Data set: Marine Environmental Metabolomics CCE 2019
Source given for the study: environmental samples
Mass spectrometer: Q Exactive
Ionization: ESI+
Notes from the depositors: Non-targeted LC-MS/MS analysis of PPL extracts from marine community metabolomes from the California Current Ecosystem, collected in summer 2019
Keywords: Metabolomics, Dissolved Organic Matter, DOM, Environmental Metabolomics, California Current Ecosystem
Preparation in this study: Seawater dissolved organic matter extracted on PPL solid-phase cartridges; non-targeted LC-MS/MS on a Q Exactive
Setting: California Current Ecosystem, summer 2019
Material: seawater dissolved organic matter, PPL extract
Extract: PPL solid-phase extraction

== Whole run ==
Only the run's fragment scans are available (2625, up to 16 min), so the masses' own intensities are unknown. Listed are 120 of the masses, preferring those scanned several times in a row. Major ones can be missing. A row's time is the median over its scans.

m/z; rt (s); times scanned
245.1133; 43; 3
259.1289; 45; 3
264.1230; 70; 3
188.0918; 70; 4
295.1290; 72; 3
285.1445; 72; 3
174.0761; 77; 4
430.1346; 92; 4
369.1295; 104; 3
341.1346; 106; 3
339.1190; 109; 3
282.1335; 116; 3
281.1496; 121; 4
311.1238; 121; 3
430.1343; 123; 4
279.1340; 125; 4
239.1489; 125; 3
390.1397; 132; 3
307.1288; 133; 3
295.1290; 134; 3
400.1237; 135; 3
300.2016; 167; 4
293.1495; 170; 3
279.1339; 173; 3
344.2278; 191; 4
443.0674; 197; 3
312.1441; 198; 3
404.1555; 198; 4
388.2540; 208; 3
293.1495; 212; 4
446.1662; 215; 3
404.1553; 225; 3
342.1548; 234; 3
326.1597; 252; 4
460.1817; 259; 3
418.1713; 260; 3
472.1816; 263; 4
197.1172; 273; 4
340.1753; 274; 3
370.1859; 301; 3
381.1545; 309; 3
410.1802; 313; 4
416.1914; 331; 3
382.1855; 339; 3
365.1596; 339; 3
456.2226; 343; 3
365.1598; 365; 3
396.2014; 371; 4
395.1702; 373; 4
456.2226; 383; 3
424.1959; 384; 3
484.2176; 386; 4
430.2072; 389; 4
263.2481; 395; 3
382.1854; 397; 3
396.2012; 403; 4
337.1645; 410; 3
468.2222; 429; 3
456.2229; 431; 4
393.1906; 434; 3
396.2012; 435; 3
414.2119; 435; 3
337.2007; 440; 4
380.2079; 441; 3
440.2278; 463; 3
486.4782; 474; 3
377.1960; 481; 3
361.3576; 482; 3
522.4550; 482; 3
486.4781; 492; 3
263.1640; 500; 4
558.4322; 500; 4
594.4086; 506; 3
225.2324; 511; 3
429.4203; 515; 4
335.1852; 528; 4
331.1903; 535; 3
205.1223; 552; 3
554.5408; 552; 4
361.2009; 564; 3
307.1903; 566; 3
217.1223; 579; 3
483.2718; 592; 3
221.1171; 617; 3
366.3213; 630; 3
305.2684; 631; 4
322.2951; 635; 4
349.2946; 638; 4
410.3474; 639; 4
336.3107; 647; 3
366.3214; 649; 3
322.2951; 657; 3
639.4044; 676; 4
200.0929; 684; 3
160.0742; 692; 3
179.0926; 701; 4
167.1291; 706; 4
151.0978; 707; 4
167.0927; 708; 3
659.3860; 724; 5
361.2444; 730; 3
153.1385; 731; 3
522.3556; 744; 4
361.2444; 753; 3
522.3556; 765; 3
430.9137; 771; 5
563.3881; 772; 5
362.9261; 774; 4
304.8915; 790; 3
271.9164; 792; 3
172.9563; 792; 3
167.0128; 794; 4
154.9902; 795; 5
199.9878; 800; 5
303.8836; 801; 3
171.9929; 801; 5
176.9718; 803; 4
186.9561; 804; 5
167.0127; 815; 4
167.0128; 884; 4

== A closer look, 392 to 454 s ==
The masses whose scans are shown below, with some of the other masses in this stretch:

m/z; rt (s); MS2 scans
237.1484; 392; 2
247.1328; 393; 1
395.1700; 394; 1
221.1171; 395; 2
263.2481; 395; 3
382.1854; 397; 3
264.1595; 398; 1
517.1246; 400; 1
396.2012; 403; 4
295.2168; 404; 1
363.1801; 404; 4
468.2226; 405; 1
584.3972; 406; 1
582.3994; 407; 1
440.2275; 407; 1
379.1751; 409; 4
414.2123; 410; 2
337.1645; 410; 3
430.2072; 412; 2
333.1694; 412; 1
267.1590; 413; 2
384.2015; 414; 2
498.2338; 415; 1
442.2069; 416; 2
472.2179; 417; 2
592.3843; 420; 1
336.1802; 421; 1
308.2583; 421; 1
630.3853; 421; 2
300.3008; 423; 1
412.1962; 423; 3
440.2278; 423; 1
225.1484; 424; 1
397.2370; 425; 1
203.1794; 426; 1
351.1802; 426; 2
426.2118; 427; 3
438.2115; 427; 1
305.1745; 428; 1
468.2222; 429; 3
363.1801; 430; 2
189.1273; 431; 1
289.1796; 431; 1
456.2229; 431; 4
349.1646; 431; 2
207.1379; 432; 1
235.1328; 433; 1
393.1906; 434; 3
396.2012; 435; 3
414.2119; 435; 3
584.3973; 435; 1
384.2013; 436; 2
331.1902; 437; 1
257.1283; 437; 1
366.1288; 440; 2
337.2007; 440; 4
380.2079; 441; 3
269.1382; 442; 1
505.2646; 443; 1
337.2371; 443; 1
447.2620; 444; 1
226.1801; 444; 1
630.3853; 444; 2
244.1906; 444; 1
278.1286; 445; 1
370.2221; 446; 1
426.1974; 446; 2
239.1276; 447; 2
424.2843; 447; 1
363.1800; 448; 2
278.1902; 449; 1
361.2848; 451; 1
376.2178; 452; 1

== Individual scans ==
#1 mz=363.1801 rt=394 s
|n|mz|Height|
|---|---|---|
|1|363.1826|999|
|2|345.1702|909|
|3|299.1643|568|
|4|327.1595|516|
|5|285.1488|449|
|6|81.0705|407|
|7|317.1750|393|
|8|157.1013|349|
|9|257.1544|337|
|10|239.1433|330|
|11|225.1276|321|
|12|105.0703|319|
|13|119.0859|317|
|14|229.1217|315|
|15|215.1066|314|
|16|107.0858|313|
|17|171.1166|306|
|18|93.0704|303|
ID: Composition C20H27O6+; not identified further.
Peaks: 363.1826 = C20H27O6+ (precursor); 345.1702 = C20H25O5+; 327.1595 = C20H23O4+; 317.1750 = C19H25O4+; 299.1643 = C19H23O3+; 285.1488 = C18H21O3+; 257.1544 = C17H21O2+; 239.1433 = C17H19O+; 225.1276 = C16H17O+; 215.1066 = C14H15O2+; 171.1166 = C13H15+; 157.1013 = C12H13+; 119.0859 = C9H11+; 107.0858 = C8H11+; 105.0703 = C8H9+; 93.0704 = C7H9+; 81.0705 = C6H9+

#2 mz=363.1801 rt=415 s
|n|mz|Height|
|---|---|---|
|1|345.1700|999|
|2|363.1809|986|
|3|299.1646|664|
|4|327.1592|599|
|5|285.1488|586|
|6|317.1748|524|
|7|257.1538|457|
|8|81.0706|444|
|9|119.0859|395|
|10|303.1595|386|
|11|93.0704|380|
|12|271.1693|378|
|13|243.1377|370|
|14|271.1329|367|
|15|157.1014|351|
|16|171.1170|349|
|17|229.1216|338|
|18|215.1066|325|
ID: C20H27O6+; most likely C20H26O6 as [M+H]+. No structure assigned.
Peaks: 363.1809 = C20H27O6+ (precursor); 345.1700 = C20H25O5+; 327.1592 = C20H23O4+; 317.1748 = C19H25O4+; 303.1595 = C18H23O4+; 299.1646 = C19H23O3+; 285.1488 = C18H21O3+; 271.1693 = C18H23O2+; 271.1329 = C17H19O3+; 257.1538 = C17H21O2+; 215.1066 = C14H15O2+; 171.1170 = C13H15+; 157.1014 = C12H13+; 119.0859 = C9H11+; 93.0704 = C7H9+; 81.0706 = C6H9+

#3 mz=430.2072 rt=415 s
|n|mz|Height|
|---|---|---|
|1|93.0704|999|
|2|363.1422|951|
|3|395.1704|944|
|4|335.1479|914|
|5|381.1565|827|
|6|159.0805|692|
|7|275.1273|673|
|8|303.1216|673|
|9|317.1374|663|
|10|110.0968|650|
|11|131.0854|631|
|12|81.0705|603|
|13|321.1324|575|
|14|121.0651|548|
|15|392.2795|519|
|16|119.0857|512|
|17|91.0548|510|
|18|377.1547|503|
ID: Composition C20H32NO9+; not identified further.
Peaks: 395.1704 = C20H27O8+; 381.1565 = C19H25O8+; 159.0805 = C11H11O+; 131.0854 = C10H11+; 121.0651 = C8H9O+; 119.0857 = C9H11+; 93.0704 = C7H9+; 91.0548 = C7H7+; 81.0705 = C6H9+

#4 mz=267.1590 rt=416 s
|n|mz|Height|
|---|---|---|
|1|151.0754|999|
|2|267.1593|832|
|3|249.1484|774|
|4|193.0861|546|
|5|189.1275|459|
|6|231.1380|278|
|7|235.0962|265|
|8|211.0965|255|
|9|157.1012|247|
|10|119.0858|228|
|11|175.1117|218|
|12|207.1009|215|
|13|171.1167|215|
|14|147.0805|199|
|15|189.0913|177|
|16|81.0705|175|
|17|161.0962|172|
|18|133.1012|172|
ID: Composition C15H23O4+; not identified further.
Peaks: 267.1593 = C15H23O4+ (precursor); 249.1484 = C15H21O3+; 231.1380 = C15H19O2+; 211.0965 = C11H15O4+; 193.0861 = C11H13O3+; 189.1275 = C13H17O+; 189.0913 = C12H13O2+; 175.1117 = C12H15O+; 171.1167 = C13H15+; 161.0962 = C11H13O+; 157.1012 = C12H13+; 151.0754 = C9H11O2+; 147.0805 = C10H11O+; 133.1012 = C10H13+; 119.0858 = C9H11+; 81.0705 = C6H9+

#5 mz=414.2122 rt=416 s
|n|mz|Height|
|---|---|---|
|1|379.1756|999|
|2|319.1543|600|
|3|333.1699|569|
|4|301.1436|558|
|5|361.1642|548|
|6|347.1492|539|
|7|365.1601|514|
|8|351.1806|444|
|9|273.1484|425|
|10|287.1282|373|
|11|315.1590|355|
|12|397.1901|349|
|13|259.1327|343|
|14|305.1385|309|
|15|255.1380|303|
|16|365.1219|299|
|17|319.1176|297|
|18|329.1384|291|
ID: C20H32NO8+; most likely C20H28O8 as [M+NH4]+. No structure assigned.
Peaks: 379.1756 = C20H27O7+; 365.1601 = C19H25O7+; 351.1806 = C19H27O6+; 347.1492 = C19H23O6+; 333.1699 = C19H25O5+; 329.1384 = C19H21O5+; 319.1543 = C18H23O5+; 319.1176 = C17H19O6+; 305.1385 = C17H21O5+; 301.1436 = C18H21O4+; 287.1282 = C17H19O4+; 273.1484 = C17H21O3+; 255.1380 = C17H19O2+

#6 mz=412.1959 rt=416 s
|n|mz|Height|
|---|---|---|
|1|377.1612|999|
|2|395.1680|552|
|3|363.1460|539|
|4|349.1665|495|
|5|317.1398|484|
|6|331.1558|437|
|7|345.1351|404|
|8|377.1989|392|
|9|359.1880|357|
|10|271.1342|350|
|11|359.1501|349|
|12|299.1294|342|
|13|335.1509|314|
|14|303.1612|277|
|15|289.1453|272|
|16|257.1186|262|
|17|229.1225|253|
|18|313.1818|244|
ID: C20H30NO8+; most likely C20H26O8 as [M+NH4]+. No structure assigned.
Peaks: 377.1612 = C20H25O7+; 363.1460 = C19H23O7+; 359.1501 = C20H23O6+; 349.1665 = C19H25O6+; 345.1351 = C19H21O6+; 331.1558 = C19H23O5+; 317.1398 = C18H21O5+; 299.1294 = C18H19O4+; 289.1453 = C17H21O4+; 271.1342 = C17H19O3+; 229.1225 = C15H17O2+

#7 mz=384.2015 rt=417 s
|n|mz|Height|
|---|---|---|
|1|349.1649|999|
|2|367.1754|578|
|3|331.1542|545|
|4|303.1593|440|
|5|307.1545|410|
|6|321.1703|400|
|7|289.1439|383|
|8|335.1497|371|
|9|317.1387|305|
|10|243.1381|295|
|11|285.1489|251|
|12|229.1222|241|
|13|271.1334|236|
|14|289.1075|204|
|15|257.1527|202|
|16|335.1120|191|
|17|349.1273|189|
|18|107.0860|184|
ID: C19H30NO7+; most likely C19H26O7 as [M+NH4]+. No structure assigned.
Peaks: 367.1754 = C19H27O7+; 349.1649 = C19H25O6+; 335.1497 = C18H23O6+; 331.1542 = C19H23O5+; 321.1703 = C18H25O5+; 317.1387 = C18H21O5+; 307.1545 = C17H23O5+; 303.1593 = C18H23O4+; 289.1439 = C17H21O4+; 289.1075 = C16H17O5+; 285.1489 = C18H21O3+; 271.1334 = C17H19O3+; 243.1381 = C16H19O2+; 107.0860 = C8H11+

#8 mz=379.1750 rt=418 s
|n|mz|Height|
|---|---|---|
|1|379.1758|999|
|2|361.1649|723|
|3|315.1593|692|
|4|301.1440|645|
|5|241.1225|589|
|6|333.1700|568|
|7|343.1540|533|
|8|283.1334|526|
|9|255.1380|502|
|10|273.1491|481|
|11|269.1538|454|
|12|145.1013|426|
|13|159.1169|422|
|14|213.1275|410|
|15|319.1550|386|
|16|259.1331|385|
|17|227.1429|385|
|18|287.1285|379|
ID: Composition C20H27O7+; not identified further.
Peaks: 379.1758 = C20H27O7+ (precursor); 361.1649 = C20H25O6+; 333.1700 = C19H25O5+; 319.1550 = C18H23O5+; 315.1593 = C19H23O4+; 301.1440 = C18H21O4+; 287.1285 = C17H19O4+; 283.1334 = C18H19O3+; 273.1491 = C17H21O3+; 269.1538 = C18H21O2+; 259.1331 = C16H19O3+; 255.1380 = C17H19O2+; 241.1225 = C16H17O2+; 227.1429 = C16H19O+; 213.1275 = C15H17O+; 159.1169 = C12H15+; 145.1013 = C11H13+

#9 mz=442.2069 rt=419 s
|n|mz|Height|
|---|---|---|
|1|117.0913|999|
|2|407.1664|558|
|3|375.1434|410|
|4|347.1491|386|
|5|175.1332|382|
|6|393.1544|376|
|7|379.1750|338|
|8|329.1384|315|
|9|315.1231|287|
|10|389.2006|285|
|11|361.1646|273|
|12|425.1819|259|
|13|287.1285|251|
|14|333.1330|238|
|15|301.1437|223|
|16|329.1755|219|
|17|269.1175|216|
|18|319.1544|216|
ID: C21H32NO9+; most likely C21H28O9 as [M+NH4]+. No structure assigned.
Peaks: 425.1819 = C21H29O9+; 361.1646 = C20H25O6+; 347.1491 = C19H23O6+; 329.1755 = C20H25O4+; 329.1384 = C19H21O5+; 319.1544 = C18H23O5+; 315.1231 = C18H19O5+; 301.1437 = C18H21O4+; 175.1332 = C9H19O3+; 117.0913 = C6H13O2+

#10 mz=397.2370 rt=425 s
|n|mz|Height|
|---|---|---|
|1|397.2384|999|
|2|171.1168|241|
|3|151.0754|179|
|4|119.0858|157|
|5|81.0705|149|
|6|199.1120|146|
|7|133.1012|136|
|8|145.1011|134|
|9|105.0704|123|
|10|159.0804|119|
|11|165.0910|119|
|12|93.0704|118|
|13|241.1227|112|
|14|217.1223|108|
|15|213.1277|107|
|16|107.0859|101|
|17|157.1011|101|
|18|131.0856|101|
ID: C25H33O4+; most likely C25H32O4 as [M+H]+. No structure assigned.
Peaks: 397.2384 = C25H33O4+ (precursor); 241.1227 = C16H17O2+; 217.1223 = C14H17O2+; 213.1277 = C15H17O+; 199.1120 = C14H15O+; 171.1168 = C13H15+; 165.0910 = C10H13O2+; 159.0804 = C11H11O+; 157.1011 = C12H13+; 151.0754 = C9H11O2+; 145.1011 = C11H13+; 133.1012 = C10H13+; 131.0856 = C10H11+; 119.0858 = C9H11+; 107.0859 = C8H11+; 105.0704 = C8H9+; 93.0704 = C7H9+; 81.0705 = C6H9+

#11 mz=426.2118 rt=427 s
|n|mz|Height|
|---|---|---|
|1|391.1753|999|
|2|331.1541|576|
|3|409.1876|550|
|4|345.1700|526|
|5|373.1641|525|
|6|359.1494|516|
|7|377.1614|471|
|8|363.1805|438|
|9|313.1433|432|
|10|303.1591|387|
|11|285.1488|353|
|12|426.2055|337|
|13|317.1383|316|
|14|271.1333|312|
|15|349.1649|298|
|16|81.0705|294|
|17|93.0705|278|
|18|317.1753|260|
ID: C21H32NO8+; most likely C21H28O8 as [M+NH4]+. No structure assigned.
Peaks: 409.1876 = C21H29O8+; 391.1753 = C21H27O7+; 377.1614 = C20H25O7+; 363.1805 = C20H27O6+; 359.1494 = C20H23O6+; 349.1649 = C19H25O6+; 345.1700 = C20H25O5+; 331.1541 = C19H23O5+; 317.1753 = C19H25O4+; 317.1383 = C18H21O5+; 303.1591 = C18H23O4+; 285.1488 = C18H21O3+; 93.0705 = C7H9+; 81.0705 = C6H9+

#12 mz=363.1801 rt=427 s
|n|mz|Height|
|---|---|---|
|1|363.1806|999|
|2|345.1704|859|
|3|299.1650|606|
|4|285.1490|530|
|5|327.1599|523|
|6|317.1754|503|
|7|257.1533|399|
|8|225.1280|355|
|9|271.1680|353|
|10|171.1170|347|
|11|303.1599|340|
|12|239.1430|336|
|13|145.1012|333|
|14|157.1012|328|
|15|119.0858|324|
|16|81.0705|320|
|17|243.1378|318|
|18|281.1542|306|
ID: Composition C20H27O6+; not identified further.
Peaks: 363.1806 = C20H27O6+ (precursor); 345.1704 = C20H25O5+; 327.1599 = C20H23O4+; 317.1754 = C19H25O4+; 303.1599 = C18H23O4+; 299.1650 = C19H23O3+; 285.1490 = C18H21O3+; 281.1542 = C19H21O2+; 243.1378 = C16H19O2+; 239.1430 = C17H19O+; 225.1280 = C16H17O+; 171.1170 = C13H15+; 157.1012 = C12H13+; 145.1012 = C11H13+; 119.0858 = C9H11+; 81.0705 = C6H9+

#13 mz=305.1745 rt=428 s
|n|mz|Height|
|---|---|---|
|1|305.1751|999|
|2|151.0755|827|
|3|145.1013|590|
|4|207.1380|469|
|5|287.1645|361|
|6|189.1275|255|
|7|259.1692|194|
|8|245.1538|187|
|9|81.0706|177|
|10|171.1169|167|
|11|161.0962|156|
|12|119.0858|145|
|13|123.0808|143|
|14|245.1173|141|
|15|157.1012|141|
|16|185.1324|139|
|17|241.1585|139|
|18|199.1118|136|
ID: Composition C18H25O4+; not identified further.
Peaks: 305.1751 = C18H25O4+ (precursor); 287.1645 = C18H23O3+; 259.1692 = C17H23O2+; 245.1538 = C16H21O2+; 245.1173 = C15H17O3+; 241.1585 = C17H21O+; 207.1380 = C13H19O2+; 199.1118 = C14H15O+; 189.1275 = C13H17O+; 185.1324 = C14H17+; 171.1169 = C13H15+; 161.0962 = C11H13O+; 157.1012 = C12H13+; 151.0755 = C9H11O2+; 145.1013 = C11H13+; 123.0808 = C8H11O+; 119.0858 = C9H11+; 81.0706 = C6H9+

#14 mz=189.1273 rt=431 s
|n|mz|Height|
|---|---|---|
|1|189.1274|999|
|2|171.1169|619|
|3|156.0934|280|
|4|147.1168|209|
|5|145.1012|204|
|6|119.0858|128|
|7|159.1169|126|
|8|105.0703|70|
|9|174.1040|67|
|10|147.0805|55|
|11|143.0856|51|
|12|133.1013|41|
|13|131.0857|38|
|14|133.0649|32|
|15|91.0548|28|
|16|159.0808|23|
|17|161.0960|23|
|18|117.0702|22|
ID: Composition C13H17O+; not identified further.
Peaks: 189.1274 = C13H17O+ (precursor); 174.1040 = C12H14O+•; 171.1169 = C13H15+; 159.1169 = C12H15+; 156.0934 = C12H12+•; 147.1168 = C11H15+; 147.0805 = C10H11O+; 145.1012 = C11H13+; 143.0856 = C11H11+; 133.1013 = C10H13+; 133.0649 = C9H9O+; 131.0857 = C10H11+; 119.0858 = C9H11+; 105.0703 = C8H9+; 91.0548 = C7H7+

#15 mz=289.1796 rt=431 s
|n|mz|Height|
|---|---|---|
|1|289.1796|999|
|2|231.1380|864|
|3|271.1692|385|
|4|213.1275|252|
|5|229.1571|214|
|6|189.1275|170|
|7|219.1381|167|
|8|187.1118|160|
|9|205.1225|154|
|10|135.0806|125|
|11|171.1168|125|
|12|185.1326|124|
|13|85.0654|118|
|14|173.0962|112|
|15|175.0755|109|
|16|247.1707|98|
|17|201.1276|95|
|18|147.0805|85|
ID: Composition C18H25O3+; not identified further.
Peaks: 289.1796 = C18H25O3+ (precursor); 271.1692 = C18H23O2+; 247.1707 = C16H23O2+; 231.1380 = C15H19O2+; 219.1381 = C14H19O2+; 213.1275 = C15H17O+; 205.1225 = C13H17O2+; 201.1276 = C14H17O+; 189.1275 = C13H17O+; 187.1118 = C13H15O+; 185.1326 = C14H17+; 175.0755 = C11H11O2+; 173.0962 = C12H13O+; 171.1168 = C13H15+; 147.0805 = C10H11O+; 135.0806 = C9H11O+; 85.0654 = C5H9O+

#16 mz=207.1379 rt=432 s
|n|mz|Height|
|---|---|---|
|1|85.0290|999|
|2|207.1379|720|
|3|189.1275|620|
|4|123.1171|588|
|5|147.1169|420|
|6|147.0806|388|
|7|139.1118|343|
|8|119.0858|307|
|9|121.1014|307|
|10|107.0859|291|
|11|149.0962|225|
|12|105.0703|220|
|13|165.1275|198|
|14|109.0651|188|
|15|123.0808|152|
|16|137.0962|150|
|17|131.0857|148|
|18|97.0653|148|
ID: Composition C13H19O2+; not identified further.
Peaks: 207.1379 = C13H19O2+ (precursor); 189.1275 = C13H17O+; 165.1275 = C11H17O+; 149.0962 = C10H13O+; 147.1169 = C11H15+; 147.0806 = C10H11O+; 139.1118 = C9H15O+; 137.0962 = C9H13O+; 131.0857 = C10H11+; 123.1171 = C9H15+; 123.0808 = C8H11O+; 121.1014 = C9H13+; 119.0858 = C9H11+; 109.0651 = C7H9O+; 107.0859 = C8H11+; 105.0703 = C8H9+; 97.0653 = C6H9O+; 85.0290 = C4H5O2+

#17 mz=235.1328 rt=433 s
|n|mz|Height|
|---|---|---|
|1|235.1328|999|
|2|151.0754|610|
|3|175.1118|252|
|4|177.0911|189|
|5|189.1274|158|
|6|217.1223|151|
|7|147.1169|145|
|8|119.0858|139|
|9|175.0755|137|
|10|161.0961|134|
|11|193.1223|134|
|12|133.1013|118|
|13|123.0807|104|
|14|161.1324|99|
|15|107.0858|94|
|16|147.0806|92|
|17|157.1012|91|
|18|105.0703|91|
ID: Composition C14H19O3+; not identified further.
Peaks: 235.1328 = C14H19O3+ (precursor); 217.1223 = C14H17O2+; 193.1223 = C12H17O2+; 189.1274 = C13H17O+; 177.0911 = C11H13O2+; 175.1118 = C12H15O+; 175.0755 = C11H11O2+; 161.1324 = C12H17+; 161.0961 = C11H13O+; 157.1012 = C12H13+; 151.0754 = C9H11O2+; 147.1169 = C11H15+; 147.0806 = C10H11O+; 133.1013 = C10H13+; 123.0807 = C8H11O+; 119.0858 = C9H11+; 107.0858 = C8H11+; 105.0703 = C8H9+

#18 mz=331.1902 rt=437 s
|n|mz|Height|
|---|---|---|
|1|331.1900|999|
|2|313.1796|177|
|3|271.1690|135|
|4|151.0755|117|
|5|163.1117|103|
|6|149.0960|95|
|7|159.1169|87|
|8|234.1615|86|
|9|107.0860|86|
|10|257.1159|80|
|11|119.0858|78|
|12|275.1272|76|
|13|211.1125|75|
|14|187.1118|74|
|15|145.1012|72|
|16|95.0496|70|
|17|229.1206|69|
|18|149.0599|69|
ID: Composition C20H27O4+; not identified further.
Peaks: 331.1900 = C20H27O4+ (precursor); 234.1615 = C15H22O2+•; 211.1125 = C15H15O+; 187.1118 = C13H15O+; 163.1117 = C11H15O+; 159.1169 = C12H15+; 151.0755 = C9H11O2+; 149.0960 = C10H13O+; 149.0599 = C9H9O2+; 145.1012 = C11H13+; 119.0858 = C9H11+; 107.0860 = C8H11+; 95.0496 = C6H7O+

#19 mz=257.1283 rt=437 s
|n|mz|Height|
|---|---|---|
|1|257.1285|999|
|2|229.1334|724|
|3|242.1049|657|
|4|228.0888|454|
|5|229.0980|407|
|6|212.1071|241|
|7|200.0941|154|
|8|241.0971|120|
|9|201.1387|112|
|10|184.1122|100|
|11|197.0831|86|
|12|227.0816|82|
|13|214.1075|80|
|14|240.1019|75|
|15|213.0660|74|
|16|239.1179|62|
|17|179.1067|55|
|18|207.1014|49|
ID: Composition C15H17N2O2+; not identified further.
Peaks: 257.1285 = C15H17N2O2+ (precursor); 242.1049 = C14H14N2O2+•; 241.0971 = C14H13N2O2+; 240.1019 = C15H14NO2+; 239.1179 = C15H15N2O+; 229.1334 = C14H17N2O+; 229.0980 = C13H13N2O2+; 227.0816 = C13H11N2O2+; 213.0660 = C12H9N2O2+; 212.1071 = C14H14NO+; 201.1387 = C13H17N2+; 200.0941 = C12H12N2O+•; 197.0831 = C13H11NO+•; 184.1122 = C13H14N+; 179.1067 = C11H15O2+

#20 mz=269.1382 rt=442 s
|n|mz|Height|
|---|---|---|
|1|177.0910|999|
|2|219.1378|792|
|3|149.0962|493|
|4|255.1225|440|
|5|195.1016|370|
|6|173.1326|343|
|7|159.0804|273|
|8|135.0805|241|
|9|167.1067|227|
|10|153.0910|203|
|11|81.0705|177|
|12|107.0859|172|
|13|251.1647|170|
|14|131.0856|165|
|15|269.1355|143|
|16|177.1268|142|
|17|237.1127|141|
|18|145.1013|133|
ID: Composition C14H21O5+; not identified further.
Peaks: 255.1225 = C13H19O5+; 237.1127 = C13H17O4+; 195.1016 = C11H15O3+; 177.0910 = C11H13O2+; 173.1326 = C13H17+; 167.1067 = C10H15O2+; 159.0804 = C11H11O+; 153.0910 = C9H13O2+; 149.0962 = C10H13O+; 145.1013 = C11H13+; 135.0805 = C9H11O+; 131.0856 = C10H11+; 107.0859 = C8H11+; 81.0705 = C6H9+

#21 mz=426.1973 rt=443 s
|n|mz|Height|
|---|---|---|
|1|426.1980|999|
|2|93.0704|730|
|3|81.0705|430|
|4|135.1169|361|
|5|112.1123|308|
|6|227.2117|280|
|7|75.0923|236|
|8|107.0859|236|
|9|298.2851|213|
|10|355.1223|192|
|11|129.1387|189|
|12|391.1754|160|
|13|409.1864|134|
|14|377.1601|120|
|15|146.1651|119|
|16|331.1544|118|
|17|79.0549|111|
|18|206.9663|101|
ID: By mass alone: 135.1169 C10H15+, 129.1387 C7H17N2+, 112.1123 C7H14N+, 107.0859 C8H11+, 93.0704 C7H9+, 81.0705 C6H9+, 79.0549 C6H7+, 75.0923 C3H11N2+. No formula scored well. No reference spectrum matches.

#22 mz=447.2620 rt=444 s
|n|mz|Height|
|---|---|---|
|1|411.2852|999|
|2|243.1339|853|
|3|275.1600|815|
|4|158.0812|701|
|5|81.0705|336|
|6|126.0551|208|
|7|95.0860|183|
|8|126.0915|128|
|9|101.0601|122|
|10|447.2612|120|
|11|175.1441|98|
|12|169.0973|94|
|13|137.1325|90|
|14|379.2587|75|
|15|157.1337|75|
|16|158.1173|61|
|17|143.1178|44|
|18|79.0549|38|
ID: By mass alone: 169.0973 C8H13N2O2+, 157.1337 C8H17N2O+, 137.1325 C10H17+, 126.0915 C7H12NO+, 126.0551 C6H8NO2+, 101.0601 C5H9O2+, 95.0860 C7H11+, 81.0705 C6H9+. No formula scored well. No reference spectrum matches.

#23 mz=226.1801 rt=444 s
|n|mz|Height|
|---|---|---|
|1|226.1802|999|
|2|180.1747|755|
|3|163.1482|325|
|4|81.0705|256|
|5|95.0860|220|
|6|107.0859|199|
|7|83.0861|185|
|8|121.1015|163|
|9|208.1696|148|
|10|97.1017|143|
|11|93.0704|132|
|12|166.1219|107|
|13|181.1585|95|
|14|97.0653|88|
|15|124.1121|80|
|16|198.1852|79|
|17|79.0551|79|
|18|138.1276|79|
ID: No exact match. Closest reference: Brassylic acid, O=C(O)CCCCCCCCCCCC(=O)O ([M+H-H2O]+ 227.1642), shifted by -0.9840 (+HN -O). That gives C13H24NO2+. The scaffold is a hypothesis.
Peaks: 226.1802 = C13H24NO2+ (precursor); 208.1696 = C13H22NO+; 181.1585 = C12H21O+; 180.1747 = C12H22N+; 163.1482 = C12H19+; 138.1276 = C9H16N+; 124.1121 = C8H14N+; 121.1015 = C9H13+; 107.0859 = C8H11+; 97.1017 = C7H13+; 97.0653 = C6H9O+; 95.0860 = C7H11+; 93.0704 = C7H9+; 83.0861 = C6H11+; 81.0705 = C6H9+; 79.0551 = C6H7+

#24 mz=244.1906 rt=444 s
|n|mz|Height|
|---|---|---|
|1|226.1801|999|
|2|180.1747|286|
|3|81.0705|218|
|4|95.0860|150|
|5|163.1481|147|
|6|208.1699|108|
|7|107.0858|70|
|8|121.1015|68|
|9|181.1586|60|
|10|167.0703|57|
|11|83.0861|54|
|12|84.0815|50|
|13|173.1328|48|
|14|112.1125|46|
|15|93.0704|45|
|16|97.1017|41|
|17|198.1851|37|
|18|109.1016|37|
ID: C13H26NO3+; most likely C13H25NO3 as [M+H]+. No structure assigned. Likely class: Fatty Acyls.
Peaks: 226.1801 = C13H24NO2+; 208.1699 = C13H22NO+; 181.1586 = C12H21O+; 180.1747 = C12H22N+; 173.1328 = C13H17+; 163.1481 = C12H19+; 121.1015 = C9H13+; 112.1125 = C7H14N+; 107.0858 = C8H11+; 97.1017 = C7H13+; 95.0860 = C7H11+; 93.0704 = C7H9+; 84.0815 = C5H10N+; 83.0861 = C6H11+; 81.0705 = C6H9+
Structure candidates for C13H25NO3 [M+H]+, most likely first: 13-amino-13-oxotridecanoic acid, NC(=O)CCCCCCCCCCCC(=O)O (in silico): 21%; something else: 79%

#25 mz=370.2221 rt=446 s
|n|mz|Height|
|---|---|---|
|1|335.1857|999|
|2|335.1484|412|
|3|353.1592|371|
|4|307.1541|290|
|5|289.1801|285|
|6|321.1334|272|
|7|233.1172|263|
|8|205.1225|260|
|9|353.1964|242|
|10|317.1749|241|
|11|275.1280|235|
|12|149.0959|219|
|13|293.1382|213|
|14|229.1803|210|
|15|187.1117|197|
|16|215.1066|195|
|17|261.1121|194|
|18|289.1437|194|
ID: C19H32NO6+; most likely C19H28O6 as [M+NH4]+. No structure assigned.
Peaks: 353.1964 = C19H29O6+; 335.1857 = C19H27O5+; 317.1749 = C19H25O4+; 307.1541 = C17H23O5+; 289.1801 = C18H25O3+; 289.1437 = C17H21O4+; 275.1280 = C16H19O4+; 229.1803 = C13H25O3+; 205.1225 = C13H17O2+; 187.1117 = C13H15O+; 149.0959 = C10H13O+

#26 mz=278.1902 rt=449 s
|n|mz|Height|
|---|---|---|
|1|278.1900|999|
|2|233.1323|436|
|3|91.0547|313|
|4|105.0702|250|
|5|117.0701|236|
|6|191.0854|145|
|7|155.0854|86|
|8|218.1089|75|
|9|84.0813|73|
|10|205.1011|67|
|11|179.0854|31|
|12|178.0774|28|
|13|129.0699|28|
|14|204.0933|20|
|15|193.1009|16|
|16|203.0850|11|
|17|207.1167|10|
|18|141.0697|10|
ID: Composition C20H24N+; not identified further. Likely class: Dibenzocycloheptenes.
Peaks: 278.1900 = C20H24N+ (precursor); 233.1323 = C18H17+; 218.1089 = C17H14+•; 205.1011 = C16H13+; 191.0854 = C15H11+; 179.0854 = C14H11+; 155.0854 = C12H11+; 129.0699 = C10H9+; 117.0701 = C9H9+; 105.0702 = C8H9+; 91.0547 = C7H7+; 84.0813 = C5H10N+

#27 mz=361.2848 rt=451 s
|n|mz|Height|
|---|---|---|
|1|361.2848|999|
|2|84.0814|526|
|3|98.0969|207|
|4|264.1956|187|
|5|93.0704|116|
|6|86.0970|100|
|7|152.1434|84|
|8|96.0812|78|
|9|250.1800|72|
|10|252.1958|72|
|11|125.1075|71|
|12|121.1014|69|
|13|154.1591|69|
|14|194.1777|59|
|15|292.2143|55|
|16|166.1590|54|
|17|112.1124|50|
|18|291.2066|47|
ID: Ion formula probably C22H37N2O2+. Another ion of the same compound would help confirm this.
Peaks: 361.2848 = C22H37N2O2+ (precursor); 291.2066 = C17H27N2O2+; 264.1956 = C16H26NO2+; 252.1958 = C15H26NO2+; 250.1800 = C15H24NO2+; 166.1590 = C11H20N+; 154.1591 = C10H20N+; 152.1434 = C10H18N+; 125.1075 = C7H13N2+; 121.1014 = C9H13+; 112.1124 = C7H14N+; 98.0969 = C6H12N+; 96.0812 = C6H10N+; 93.0704 = C7H9+; 86.0970 = C5H12N+; 84.0814 = C5H10N+

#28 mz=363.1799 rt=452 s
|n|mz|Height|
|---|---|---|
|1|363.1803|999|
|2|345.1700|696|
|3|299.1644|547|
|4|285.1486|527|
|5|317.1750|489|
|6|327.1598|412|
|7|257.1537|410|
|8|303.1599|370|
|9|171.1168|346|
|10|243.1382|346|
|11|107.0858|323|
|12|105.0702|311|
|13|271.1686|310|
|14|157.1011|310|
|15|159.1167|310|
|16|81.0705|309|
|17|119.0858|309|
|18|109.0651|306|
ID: Composition C20H27O6+; not identified further.
Peaks: 363.1803 = C20H27O6+ (precursor); 345.1700 = C20H25O5+; 327.1598 = C20H23O4+; 317.1750 = C19H25O4+; 303.1599 = C18H23O4+; 299.1644 = C19H23O3+; 285.1486 = C18H21O3+; 257.1537 = C17H21O2+; 243.1382 = C16H19O2+; 171.1168 = C13H15+; 159.1167 = C12H15+; 157.1011 = C12H13+; 119.0858 = C9H11+; 109.0651 = C7H9O+; 107.0858 = C8H11+; 105.0702 = C8H9+; 81.0705 = C6H9+

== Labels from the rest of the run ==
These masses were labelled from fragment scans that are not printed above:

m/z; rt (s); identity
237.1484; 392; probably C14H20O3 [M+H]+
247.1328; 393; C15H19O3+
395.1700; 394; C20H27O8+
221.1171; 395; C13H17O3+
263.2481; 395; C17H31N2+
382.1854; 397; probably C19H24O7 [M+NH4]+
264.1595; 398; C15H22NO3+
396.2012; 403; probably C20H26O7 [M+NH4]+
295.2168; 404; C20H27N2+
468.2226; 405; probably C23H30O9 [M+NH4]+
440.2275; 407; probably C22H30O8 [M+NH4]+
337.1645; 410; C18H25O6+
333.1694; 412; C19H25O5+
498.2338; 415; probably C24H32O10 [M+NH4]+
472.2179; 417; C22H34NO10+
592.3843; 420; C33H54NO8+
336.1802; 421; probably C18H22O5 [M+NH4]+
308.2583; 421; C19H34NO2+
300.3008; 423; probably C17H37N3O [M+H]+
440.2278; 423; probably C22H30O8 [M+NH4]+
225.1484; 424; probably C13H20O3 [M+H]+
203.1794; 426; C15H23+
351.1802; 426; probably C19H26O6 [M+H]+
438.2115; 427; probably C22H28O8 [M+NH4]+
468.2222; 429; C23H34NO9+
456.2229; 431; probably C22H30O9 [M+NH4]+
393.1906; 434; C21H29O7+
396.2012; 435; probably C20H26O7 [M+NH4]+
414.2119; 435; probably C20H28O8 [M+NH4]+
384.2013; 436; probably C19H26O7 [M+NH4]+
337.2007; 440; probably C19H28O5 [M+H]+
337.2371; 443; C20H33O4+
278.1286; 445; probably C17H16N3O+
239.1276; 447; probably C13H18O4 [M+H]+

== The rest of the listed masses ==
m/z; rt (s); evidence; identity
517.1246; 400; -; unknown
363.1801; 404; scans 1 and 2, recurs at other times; probably C20H26O6 [M+H]+ (perhaps background, or a peak's tail)
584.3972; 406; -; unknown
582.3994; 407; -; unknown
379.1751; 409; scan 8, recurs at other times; C20H27O7+ (perhaps background, or a peak's tail)
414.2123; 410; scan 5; probably C20H28O8 [M+NH4]+
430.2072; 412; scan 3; C20H32NO9+
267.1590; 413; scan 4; C15H23O4+
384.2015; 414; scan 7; probably C19H26O7 [M+NH4]+
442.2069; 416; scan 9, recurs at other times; probably C21H28O9 [M+NH4]+ (perhaps background, or a peak's tail)
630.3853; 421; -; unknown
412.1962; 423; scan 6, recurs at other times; probably C20H26O8 [M+NH4]+ (perhaps background, or a peak's tail)
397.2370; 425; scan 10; probably C25H32O4 [M+H]+
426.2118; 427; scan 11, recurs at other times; probably C21H28O8 [M+NH4]+ (perhaps background, or a peak's tail)
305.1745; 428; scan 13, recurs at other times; C18H25O4+ (perhaps background, or a peak's tail)
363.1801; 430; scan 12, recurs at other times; C20H27O6+ (perhaps background, or a peak's tail)
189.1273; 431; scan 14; C13H17O+
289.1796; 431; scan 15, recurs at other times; C18H25O3+ (perhaps background, or a peak's tail)
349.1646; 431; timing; probably [M+H-H2O]+ of the molecule that gives 384.2013 (C19H26O7)
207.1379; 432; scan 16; C13H19O2+
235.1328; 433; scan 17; C14H19O3+
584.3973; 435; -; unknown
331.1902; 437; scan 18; C20H27O4+
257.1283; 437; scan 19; C15H17N2O2+
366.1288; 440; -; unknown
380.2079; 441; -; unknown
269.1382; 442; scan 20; C14H21O5+
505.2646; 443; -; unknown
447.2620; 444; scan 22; unknown
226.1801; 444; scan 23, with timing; probably [M+H-H2O]+ of the molecule that gives 244.1906 (C13H25NO3)
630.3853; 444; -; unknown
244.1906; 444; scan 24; probably C13H25NO3 [M+H]+
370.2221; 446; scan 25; probably C19H28O6 [M+NH4]+
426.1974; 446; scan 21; unknown
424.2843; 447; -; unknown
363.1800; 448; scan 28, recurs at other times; C20H27O6+ (perhaps background, or a peak's tail)
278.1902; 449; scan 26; C20H24N+
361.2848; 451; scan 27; tentatively C22H37N2O2+
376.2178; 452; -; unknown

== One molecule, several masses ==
- At 436 s, 2 masses probably come from one molecule, C19H26O7: 384.2013 [M+NH4]+ and 349.1646 [M+H-H2O]+.
- At 444 s, 2 masses probably come from one molecule, C13H25NO3: 244.1906 [M+H]+ and 226.1801 [M+H-H2O]+.